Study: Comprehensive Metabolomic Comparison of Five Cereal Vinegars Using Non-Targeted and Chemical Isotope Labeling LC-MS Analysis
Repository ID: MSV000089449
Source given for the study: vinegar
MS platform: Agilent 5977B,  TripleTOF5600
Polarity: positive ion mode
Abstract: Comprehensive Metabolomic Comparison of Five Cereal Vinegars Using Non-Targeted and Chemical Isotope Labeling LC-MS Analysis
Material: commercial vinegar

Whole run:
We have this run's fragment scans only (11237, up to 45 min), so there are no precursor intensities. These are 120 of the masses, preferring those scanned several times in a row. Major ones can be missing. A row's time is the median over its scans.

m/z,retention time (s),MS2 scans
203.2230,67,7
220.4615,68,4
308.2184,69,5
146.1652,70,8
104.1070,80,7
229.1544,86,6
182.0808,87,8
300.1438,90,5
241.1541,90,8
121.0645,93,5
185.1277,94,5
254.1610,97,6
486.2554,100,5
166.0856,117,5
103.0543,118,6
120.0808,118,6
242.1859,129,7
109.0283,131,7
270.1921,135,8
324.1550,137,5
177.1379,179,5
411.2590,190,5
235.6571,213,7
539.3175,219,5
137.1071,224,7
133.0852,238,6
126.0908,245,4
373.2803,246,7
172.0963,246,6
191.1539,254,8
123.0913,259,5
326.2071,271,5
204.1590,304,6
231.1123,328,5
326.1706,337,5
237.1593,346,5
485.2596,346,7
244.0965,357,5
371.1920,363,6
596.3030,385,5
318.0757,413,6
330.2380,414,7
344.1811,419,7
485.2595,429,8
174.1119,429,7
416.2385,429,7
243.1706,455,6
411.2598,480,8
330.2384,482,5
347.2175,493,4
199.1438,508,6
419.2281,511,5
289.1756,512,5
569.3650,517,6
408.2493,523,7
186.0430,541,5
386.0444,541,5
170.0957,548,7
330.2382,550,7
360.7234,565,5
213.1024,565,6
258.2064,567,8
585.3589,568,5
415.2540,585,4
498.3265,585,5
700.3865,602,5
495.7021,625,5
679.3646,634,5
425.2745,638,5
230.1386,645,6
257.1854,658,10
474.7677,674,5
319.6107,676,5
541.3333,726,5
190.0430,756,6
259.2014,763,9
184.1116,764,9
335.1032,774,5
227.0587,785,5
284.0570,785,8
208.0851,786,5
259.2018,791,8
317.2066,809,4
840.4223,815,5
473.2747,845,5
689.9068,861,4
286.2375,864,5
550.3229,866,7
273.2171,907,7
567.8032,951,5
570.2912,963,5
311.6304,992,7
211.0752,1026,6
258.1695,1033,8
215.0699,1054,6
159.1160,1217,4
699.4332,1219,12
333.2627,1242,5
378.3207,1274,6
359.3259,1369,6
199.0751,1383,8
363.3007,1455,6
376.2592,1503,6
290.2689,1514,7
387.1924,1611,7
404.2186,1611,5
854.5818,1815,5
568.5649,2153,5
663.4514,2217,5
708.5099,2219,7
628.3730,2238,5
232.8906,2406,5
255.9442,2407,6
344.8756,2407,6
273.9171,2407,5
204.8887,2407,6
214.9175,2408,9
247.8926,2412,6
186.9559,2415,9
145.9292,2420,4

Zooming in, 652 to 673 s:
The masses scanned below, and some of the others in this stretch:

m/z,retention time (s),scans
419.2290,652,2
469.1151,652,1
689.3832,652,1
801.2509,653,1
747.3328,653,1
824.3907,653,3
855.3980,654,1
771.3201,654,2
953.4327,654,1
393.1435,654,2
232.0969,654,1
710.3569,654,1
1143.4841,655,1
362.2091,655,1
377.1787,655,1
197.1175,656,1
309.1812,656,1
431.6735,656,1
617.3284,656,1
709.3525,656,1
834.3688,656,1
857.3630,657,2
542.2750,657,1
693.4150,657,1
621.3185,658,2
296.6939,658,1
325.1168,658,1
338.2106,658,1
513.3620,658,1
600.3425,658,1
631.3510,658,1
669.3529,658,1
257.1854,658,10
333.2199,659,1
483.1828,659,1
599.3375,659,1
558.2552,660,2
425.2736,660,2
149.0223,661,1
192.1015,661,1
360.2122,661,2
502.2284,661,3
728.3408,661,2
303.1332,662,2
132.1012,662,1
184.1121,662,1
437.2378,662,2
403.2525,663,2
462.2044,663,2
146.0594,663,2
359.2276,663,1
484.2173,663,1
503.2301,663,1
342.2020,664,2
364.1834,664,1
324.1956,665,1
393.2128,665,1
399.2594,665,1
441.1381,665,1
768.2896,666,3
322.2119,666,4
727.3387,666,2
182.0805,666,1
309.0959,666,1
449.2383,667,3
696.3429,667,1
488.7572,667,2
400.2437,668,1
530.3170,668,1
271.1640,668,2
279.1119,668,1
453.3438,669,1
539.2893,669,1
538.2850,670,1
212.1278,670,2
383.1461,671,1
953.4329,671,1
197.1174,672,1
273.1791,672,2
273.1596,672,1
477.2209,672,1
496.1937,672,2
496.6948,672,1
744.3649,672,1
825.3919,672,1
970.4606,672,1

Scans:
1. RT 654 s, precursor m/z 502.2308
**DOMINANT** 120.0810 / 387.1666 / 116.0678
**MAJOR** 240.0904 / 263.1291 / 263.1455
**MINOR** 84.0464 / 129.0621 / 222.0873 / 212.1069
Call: Best ion formula, uncertain: C24H32N5O7+. Another ion of the same compound would help confirm this. Estimated probability 0.55.
Fragment ions: 120.0810 C8H10N+; 212.1069 C14H14NO+; 222.0873 C10H12N3O3+; 240.0904 C14H12N2O2+•; 387.1666 C19H23N4O5+

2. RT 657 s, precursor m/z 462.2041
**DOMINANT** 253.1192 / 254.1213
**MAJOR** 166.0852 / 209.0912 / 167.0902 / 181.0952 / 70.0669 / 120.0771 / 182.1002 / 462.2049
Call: Best ion formula, uncertain: C22H29N4O7+. What was isolated is the M+1 isotope of that ion. Estimated probability 0.72.

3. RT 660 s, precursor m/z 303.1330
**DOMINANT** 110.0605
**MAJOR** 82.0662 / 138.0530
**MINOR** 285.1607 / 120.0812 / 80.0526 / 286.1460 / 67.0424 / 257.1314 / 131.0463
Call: Likely formula C16H18N2O4 ([M+H]+, ion C16H19N2O4+). A better scan would help confirm this. Estimated probability 0.82.
Fragment ions: 82.0662 C5H8N+; 110.0605 C6H8NO+; 120.0812 C8H10N+; 131.0463 C4H7N2O3+

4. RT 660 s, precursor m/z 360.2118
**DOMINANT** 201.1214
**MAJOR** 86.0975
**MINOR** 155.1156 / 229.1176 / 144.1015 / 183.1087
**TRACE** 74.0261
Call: Best ion formula, uncertain: C16H30N3O6+. A better scan would help confirm this.

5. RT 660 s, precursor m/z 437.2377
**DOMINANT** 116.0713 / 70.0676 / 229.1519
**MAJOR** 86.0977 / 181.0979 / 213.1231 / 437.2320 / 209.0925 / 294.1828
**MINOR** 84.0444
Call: Likely formula C21H32N4O6 ([M+H]+, ion C21H33N4O6+). Estimated probability 0.98. Likely class: Polypeptides.
Fragment ions: 84.0444 C4H6NO+; 116.0713 C5H10NO2+; 181.0979 C9H13N2O2+; 209.0925 C10H13N2O3+; 213.1231 C10H17N2O3+; 294.1828 C15H24N3O3+

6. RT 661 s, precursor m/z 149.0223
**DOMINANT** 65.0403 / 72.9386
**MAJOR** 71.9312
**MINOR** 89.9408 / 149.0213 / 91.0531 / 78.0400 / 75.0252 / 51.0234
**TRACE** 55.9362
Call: Ion formula C8H5O3+; adduct and structure open. Much of the strong signal is not assigned to this ion.

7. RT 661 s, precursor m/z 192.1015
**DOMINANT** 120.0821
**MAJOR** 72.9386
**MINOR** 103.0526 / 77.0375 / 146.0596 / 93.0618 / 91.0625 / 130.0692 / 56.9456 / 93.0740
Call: Best ion formula, uncertain: C11H14NO2+. A better scan would help confirm this.

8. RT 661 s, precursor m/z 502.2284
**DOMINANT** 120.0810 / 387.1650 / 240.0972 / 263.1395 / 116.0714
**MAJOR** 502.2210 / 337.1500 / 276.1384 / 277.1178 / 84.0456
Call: Low-mass fragments fit 120.0810 C8H10N+, 116.0714 C5H10NO2+, 84.0456 C4H6NO+. Possible markers: 120.0810 (phenylalanine immonium), 84.0456 (glutamate or glutamine fragment).

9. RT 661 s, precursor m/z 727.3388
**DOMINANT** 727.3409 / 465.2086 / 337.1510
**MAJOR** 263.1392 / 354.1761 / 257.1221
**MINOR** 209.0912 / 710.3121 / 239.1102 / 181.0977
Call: Candidate ion formulas, none certain: C33H51N4O14+ 0.37. Neutral losses: NH3 to 710.3121.

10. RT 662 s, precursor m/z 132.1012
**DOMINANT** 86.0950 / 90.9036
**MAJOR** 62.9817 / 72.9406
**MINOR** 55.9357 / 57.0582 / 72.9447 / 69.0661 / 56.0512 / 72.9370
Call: Ion formula C6H14NO2+; adduct and structure open. Possibly formed in the source. Much of the strong signal is not assigned to this ion.

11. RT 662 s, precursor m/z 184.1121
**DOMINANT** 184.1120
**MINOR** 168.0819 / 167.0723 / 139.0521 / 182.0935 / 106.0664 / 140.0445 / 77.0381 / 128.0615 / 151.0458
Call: Best ion formula, uncertain: C13H14N+. This spectrum alone may not be enough to confirm it.

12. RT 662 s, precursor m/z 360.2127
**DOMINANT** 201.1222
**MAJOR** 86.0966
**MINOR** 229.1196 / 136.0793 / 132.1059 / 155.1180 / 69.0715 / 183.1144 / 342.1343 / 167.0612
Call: Ion formula C16H30N3O6+; adduct and structure open. A better scan would help confirm this.

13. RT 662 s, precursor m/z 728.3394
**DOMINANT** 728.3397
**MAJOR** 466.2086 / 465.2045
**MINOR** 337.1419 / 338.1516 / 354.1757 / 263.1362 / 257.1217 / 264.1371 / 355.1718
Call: Candidate ion formulas, none certain: C42H50NO10+ 0.32.

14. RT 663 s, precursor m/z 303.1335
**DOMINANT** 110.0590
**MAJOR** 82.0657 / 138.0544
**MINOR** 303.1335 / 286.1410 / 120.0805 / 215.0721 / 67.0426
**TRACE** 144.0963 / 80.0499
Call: Likely formula C16H18N2O4 ([M+H]+, ion C16H19N2O4+).

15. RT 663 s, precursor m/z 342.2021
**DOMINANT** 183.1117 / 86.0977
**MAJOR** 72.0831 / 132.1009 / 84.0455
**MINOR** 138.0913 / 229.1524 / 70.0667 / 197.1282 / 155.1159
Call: Best ion formula, uncertain: C16H28N3O5+. Another ion of the same compound would help confirm this.

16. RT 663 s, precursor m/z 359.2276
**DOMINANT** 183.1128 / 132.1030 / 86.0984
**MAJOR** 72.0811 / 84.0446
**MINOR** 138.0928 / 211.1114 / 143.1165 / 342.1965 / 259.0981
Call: Likely formula C16H30N4O5 ([M+H]+, ion C16H31N4O5+). Estimated probability 0.84.
Fragment ions: 72.0811 C4H10N+; 84.0446 C4H6NO+; 132.1030 C6H14NO2+; 183.1128 C9H15N2O2+
Candidates for C16H30N4O5 [M+H]+, with the chance of each: Leu-Asn-Ile, CCC(C)C(NC(=O)C(CC(N)=O)NC(=O)C(N)CC(C)C)C(=O)O: 0.11; Val-Gln-Leu, CC(C)CC(NC(=O)C(CCC(N)=O)NC(=O)C(N)C(C)C)C(=O)O: 0.07; other: 0.82

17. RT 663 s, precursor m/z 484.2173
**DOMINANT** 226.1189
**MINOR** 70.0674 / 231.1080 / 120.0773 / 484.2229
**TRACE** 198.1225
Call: Ion formula C24H30N5O6+; adduct and structure open. Another ion of the same compound would help confirm this. Estimated probability 0.93.
Fragment ions: 120.0773 C3H10N3O2+; 226.1189 C10H16N3O3+; 231.1080 C8H15N4O4+; 484.2229 C24H30N5O6+ precursor

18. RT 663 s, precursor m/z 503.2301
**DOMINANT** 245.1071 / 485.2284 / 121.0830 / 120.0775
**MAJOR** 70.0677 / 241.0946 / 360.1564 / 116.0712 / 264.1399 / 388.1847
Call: Likely formula C24H31N5O7 ([M+H]+, ion C24H32N5O7+). What was isolated is the M+1 isotope of that ion. Estimated probability 0.78.

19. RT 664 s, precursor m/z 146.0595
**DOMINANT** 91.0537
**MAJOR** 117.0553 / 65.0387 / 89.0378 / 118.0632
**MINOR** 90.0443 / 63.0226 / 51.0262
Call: Ion formula C9H8NO+; adduct and structure open. Possibly formed in the source. Estimated probability 1.00.
Fragment ions: 63.0226 C5H3+; 65.0387 C5H5+; 89.0378 C7H5+; 91.0537 C7H7+

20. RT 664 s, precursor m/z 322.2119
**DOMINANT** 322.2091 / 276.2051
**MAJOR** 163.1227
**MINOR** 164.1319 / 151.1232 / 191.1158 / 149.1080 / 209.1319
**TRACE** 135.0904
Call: Low-mass fragments fit 163.1227 C10H15N2+, 151.1232 C9H15N2+.

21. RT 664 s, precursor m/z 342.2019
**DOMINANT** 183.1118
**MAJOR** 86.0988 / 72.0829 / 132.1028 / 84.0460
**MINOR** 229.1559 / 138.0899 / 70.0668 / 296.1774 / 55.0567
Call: Best ion formula, uncertain: C16H28N3O5+. Another ion of the same compound would help confirm this.

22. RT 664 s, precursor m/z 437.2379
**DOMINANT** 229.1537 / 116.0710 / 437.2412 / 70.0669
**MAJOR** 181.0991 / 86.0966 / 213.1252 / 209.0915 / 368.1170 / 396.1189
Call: Likely formula C21H32N4O6 ([M+H]+, ion C21H33N4O6+). Estimated probability 0.94. Likely class: Polypeptides.
Fragment ions: 86.0966 C5H12N+; 116.0710 C5H10NO2+; 209.0915 C10H13N2O3+; 213.1252 C10H17N2O3+; 229.1537 C11H21N2O3+; 437.2412 C21H33N4O6+ precursor

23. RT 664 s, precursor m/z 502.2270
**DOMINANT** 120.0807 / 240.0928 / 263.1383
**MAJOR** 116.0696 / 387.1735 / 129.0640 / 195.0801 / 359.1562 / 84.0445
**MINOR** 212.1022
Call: Likely formula C24H31N5O7 ([M+H]+, ion C24H32N5O7+). Estimated probability 0.95.
Fragment ions: 84.0445 C4H6NO+; 120.0807 C8H10N+; 195.0801 C14H11O+; 212.1022 C9H14N3O3+; 240.0928 C5H14N5O6+; 359.1562 C14H23N4O7+; 387.1735 C15H25N5O7+•
Candidates for C24H31N5O7 [M+H]+, with the chance of each: NC(=O)CCC(NC(=O)C1CCC(=O)N1)C(=O)NC(Cc1ccccc1)C(=O)N1CCCC1C(=O)O (in silico): 0.17; other: 0.83

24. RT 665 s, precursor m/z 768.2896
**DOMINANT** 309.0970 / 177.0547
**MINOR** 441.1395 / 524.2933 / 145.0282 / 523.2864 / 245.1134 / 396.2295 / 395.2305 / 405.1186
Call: Likely formula C32H46O20 ([M+NH4]+, ion C32H50NO20+). Estimated probability 0.93. Likely class: Cinnamic acids and derivatives.
Fragment ions: 145.0282 C9H5O2+; 177.0547 C10H9O3+; 309.0970 C15H17O7+; 405.1186 C20H21O9+; 441.1395 C20H25O11+

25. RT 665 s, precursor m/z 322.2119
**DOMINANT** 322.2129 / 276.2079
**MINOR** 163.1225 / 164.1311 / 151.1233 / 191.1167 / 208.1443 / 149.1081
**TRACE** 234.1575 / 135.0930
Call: Ion formula C17H28N3O3+; adduct and structure open. Estimated probability 0.95. Likely class: Carboxylic acids and derivatives.
Fragment ions: 135.0930 C8H11N2+; 149.1081 C9H13N2+; 151.1233 C9H15N2+; 163.1225 C10H15N2+; 164.1311 C10H16N2+•; 208.1443 C11H18N3O+; 276.2079 C16H26N3O+; 322.2129 C17H28N3O3+ precursor

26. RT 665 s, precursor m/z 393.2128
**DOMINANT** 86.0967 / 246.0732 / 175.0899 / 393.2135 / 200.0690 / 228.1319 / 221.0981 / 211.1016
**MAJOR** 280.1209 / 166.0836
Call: Low-mass fragments fit 86.0967 C5H12N+. Possible markers: 86.0967 (leucine or isoleucine immonium).

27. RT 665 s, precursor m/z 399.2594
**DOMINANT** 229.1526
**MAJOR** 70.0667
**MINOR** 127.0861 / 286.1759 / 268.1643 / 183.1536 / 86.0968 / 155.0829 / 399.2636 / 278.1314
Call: Best ion formula, uncertain: C19H35N4O5+. This spectrum alone may not be enough to confirm it.

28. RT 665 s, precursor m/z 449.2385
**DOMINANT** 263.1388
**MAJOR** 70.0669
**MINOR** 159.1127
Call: Likely formula C22H32N4O6 ([M+H]+, ion C22H33N4O6+). Estimated probability 1.00. Likely class: Carboxylic acids and derivatives.
Fragment ions: 159.1127 C7H15N2O2+; 263.1388 C14H19N2O3+
Candidates for C22H32N4O6 [M+H]+, with the chance of each: CC(C)C(NC(=O)C(N)CO)C(=O)N1CCCC1C(=O)NC(Cc1ccccc1)C(=O)O (in silico): 0.21; other: 0.79

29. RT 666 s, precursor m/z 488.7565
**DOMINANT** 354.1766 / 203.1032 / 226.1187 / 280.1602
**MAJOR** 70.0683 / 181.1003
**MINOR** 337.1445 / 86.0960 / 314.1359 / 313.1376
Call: Low-mass fragments fit 86.0960 C5H12N+. Possible markers: 86.0960 (leucine or isoleucine immonium).

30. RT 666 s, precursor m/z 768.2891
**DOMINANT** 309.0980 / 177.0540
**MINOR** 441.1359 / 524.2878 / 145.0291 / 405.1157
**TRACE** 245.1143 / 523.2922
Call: Ion formula C32H50NO20+; adduct and structure open. Estimated probability 0.98. Likely class: Cinnamic acids and derivatives.
Fragment ions: 145.0291 C9H5O2+; 177.0540 C10H9O3+; 309.0980 C15H17O7+; 523.2922 C28H43O9+; 524.2878 C27H42NO9+

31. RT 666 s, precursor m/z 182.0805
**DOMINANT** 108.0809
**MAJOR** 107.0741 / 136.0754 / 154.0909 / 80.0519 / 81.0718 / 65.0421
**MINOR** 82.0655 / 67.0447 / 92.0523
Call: Ion formula C9H12NO3+; adduct and structure open. Estimated probability 0.99.
Fragment ions: 82.0655 C5H8N+; 107.0741 C7H9N+•; 108.0809 C7H10N+; 136.0754 C8H10NO+

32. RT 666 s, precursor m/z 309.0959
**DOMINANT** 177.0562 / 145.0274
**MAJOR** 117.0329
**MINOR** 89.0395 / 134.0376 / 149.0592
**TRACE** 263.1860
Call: Likely formula C15H16O7 ([M+H]+, ion C15H17O7+). Estimated probability 0.86. Likely class: Cinnamic acids and derivatives.
Fragment ions: 89.0395 C7H5+; 117.0329 C8H5O+; 149.0592 C9H9O2+; 177.0562 C10H9O3+

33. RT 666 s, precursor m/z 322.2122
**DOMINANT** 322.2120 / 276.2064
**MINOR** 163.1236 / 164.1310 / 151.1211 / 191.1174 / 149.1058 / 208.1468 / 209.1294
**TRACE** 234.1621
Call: Ion formula C17H28N3O3+; adduct and structure open. Estimated probability 0.95. Likely class: Carboxylic acids and derivatives.
Fragment ions: 163.1236 C10H15N2+; 164.1310 C10H16N2+•; 191.1174 C11H15N2O+; 209.1294 C11H17N2O2+; 276.2064 C16H26N3O+; 322.2120 C17H28N3O3+ precursor

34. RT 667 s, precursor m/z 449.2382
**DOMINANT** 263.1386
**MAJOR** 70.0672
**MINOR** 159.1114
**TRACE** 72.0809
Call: Likely formula C22H32N4O6 ([M+H]+, ion C22H33N4O6+). Estimated probability 1.00. Likely class: Carboxylic acids and derivatives.
Fragment ions: 72.0809 C4H10N+; 263.1386 C14H19N2O3+
Candidates for C22H32N4O6 [M+H]+, with the chance of each: CC(C)C(NC(=O)C(N)CO)C(=O)N1CCCC1C(=O)NC(Cc1ccccc1)C(=O)O (in silico): 0.21; other: 0.79

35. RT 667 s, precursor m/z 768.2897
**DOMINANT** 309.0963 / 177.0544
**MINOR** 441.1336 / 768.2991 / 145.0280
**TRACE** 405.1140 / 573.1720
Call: Ion formula C32H50NO20+; adduct and structure open. Estimated probability 0.98. Likely class: Cinnamic acids and derivatives.
Fragment ions: 145.0280 C9H5O2+; 177.0544 C10H9O3+; 309.0963 C15H17O7+; 405.1140 C27H17O4+; 768.2991 C32H50NO20+ precursor

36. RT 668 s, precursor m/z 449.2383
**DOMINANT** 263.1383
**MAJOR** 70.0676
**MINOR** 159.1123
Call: Likely formula C22H32N4O6 ([M+H]+, ion C22H33N4O6+). Estimated probability 1.00. Likely class: Carboxylic acids and derivatives.
Fragment ions: 159.1123 C7H15N2O2+; 263.1383 C14H19N2O3+
Candidates for C22H32N4O6 [M+H]+, with the chance of each: CC(C)C(NC(=O)C(N)CO)C(=O)N1CCCC1C(=O)NC(Cc1ccccc1)C(=O)O (in silico): 0.21; other: 0.79

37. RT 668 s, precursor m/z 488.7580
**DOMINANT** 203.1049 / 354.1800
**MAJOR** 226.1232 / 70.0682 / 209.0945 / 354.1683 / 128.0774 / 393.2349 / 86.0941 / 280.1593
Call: No annotation.

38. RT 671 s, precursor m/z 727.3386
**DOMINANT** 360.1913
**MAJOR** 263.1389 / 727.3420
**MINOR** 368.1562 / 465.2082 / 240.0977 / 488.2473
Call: Best ion formula, uncertain: C34H47N8O10+. Another ion of the same compound would help confirm this. Estimated probability 0.75.
Fragment ions: 240.0977 C10H14N3O4+; 263.1389 C14H19N2O3+; 727.3420 C34H47N8O10+ precursor

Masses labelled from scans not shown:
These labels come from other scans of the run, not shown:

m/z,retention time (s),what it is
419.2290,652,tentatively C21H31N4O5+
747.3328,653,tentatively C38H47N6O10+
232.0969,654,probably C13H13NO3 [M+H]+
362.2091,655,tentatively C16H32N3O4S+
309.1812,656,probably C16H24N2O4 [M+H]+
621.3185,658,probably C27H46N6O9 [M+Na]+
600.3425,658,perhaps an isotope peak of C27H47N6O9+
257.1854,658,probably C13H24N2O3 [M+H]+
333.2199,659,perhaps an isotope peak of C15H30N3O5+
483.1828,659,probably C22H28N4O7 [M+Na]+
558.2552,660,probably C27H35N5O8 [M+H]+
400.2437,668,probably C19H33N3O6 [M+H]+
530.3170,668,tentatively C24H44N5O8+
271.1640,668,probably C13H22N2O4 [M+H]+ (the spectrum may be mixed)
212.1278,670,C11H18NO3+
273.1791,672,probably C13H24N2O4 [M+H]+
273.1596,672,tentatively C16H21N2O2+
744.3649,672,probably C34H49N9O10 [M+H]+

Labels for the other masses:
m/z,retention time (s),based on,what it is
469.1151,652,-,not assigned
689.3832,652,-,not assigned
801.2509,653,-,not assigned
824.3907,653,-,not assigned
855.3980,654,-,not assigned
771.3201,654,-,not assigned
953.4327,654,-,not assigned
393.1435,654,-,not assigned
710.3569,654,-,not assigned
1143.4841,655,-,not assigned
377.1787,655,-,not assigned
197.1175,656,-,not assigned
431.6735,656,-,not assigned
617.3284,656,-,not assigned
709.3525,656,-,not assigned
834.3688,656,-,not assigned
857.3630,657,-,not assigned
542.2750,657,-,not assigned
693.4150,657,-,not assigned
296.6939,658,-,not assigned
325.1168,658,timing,probably [M+Na]+ of the molecule that gives 303.1332 (C16H18N2O4)
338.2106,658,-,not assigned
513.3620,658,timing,probably [2M+H]+ of the molecule that gives 257.1854 (C13H24N2O3)
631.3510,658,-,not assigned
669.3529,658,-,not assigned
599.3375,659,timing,probably [M+H]+ of the molecule that gives 621.3185 (C27H46N6O9)
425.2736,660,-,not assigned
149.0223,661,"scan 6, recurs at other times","probably C8H5O3+ (the spectrum may be mixed) (perhaps background, or a peak's tail)"
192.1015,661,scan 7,tentatively C11H14NO2+
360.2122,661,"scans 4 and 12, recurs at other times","tentatively C16H30N3O6+ (perhaps background, or a peak's tail)"
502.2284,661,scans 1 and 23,probably C24H31N5O7 [M+H]+
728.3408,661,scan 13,not assigned
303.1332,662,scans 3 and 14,probably C16H18N2O4 [M+H]+
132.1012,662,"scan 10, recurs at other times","probably C6H14NO2+ (the spectrum may be mixed) (perhaps background, or a peak's tail)"
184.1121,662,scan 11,tentatively C13H14N+
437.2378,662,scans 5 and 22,probably C21H32N4O6 [M+H]+
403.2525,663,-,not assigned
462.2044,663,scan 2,perhaps an isotope peak of C22H29N4O7+
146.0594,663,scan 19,C9H8NO+
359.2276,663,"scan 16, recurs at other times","probably C16H30N4O5 [M+H]+ (perhaps background, or a peak's tail)"
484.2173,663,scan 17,probably C24H30N5O6+
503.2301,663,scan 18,perhaps an isotope peak of C24H32N5O7+
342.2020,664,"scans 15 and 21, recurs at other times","tentatively C16H28N3O5+ (perhaps background, or a peak's tail)"
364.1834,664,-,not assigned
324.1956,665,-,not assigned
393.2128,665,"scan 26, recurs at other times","not assigned (perhaps background, or a peak's tail)"
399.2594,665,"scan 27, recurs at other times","tentatively C19H35N4O5+ (perhaps background, or a peak's tail)"
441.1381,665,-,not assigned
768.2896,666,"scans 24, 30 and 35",probably C32H46O20 [M+NH4]+
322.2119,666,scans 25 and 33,C17H28N3O3+
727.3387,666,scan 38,tentatively C34H47N8O10+
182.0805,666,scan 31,C9H12NO3+
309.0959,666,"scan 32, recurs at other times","probably C15H16O7 [M+H]+ (perhaps background, or a peak's tail)"
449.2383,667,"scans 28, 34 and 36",probably C22H32N4O6 [M+H]+
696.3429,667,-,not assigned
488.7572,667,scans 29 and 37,not assigned
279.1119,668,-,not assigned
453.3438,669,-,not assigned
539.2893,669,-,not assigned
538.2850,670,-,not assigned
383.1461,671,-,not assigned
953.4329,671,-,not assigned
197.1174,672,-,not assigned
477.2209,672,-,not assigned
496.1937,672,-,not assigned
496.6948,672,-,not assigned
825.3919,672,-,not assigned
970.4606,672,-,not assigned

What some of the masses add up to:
- At 658 s, 2 masses probably come from one molecule, C27H46N6O9: 621.3185 [M+Na]+ and 599.3375 [M+H]+.
- At 658 s, 2 masses probably come from one molecule, C13H24N2O3: 257.1854 [M+H]+ and 513.3620 [2M+H]+.
- At 662 s, 2 masses probably come from one molecule, C16H18N2O4: 303.1332 [M+H]+ and 325.1168 [M+Na]+.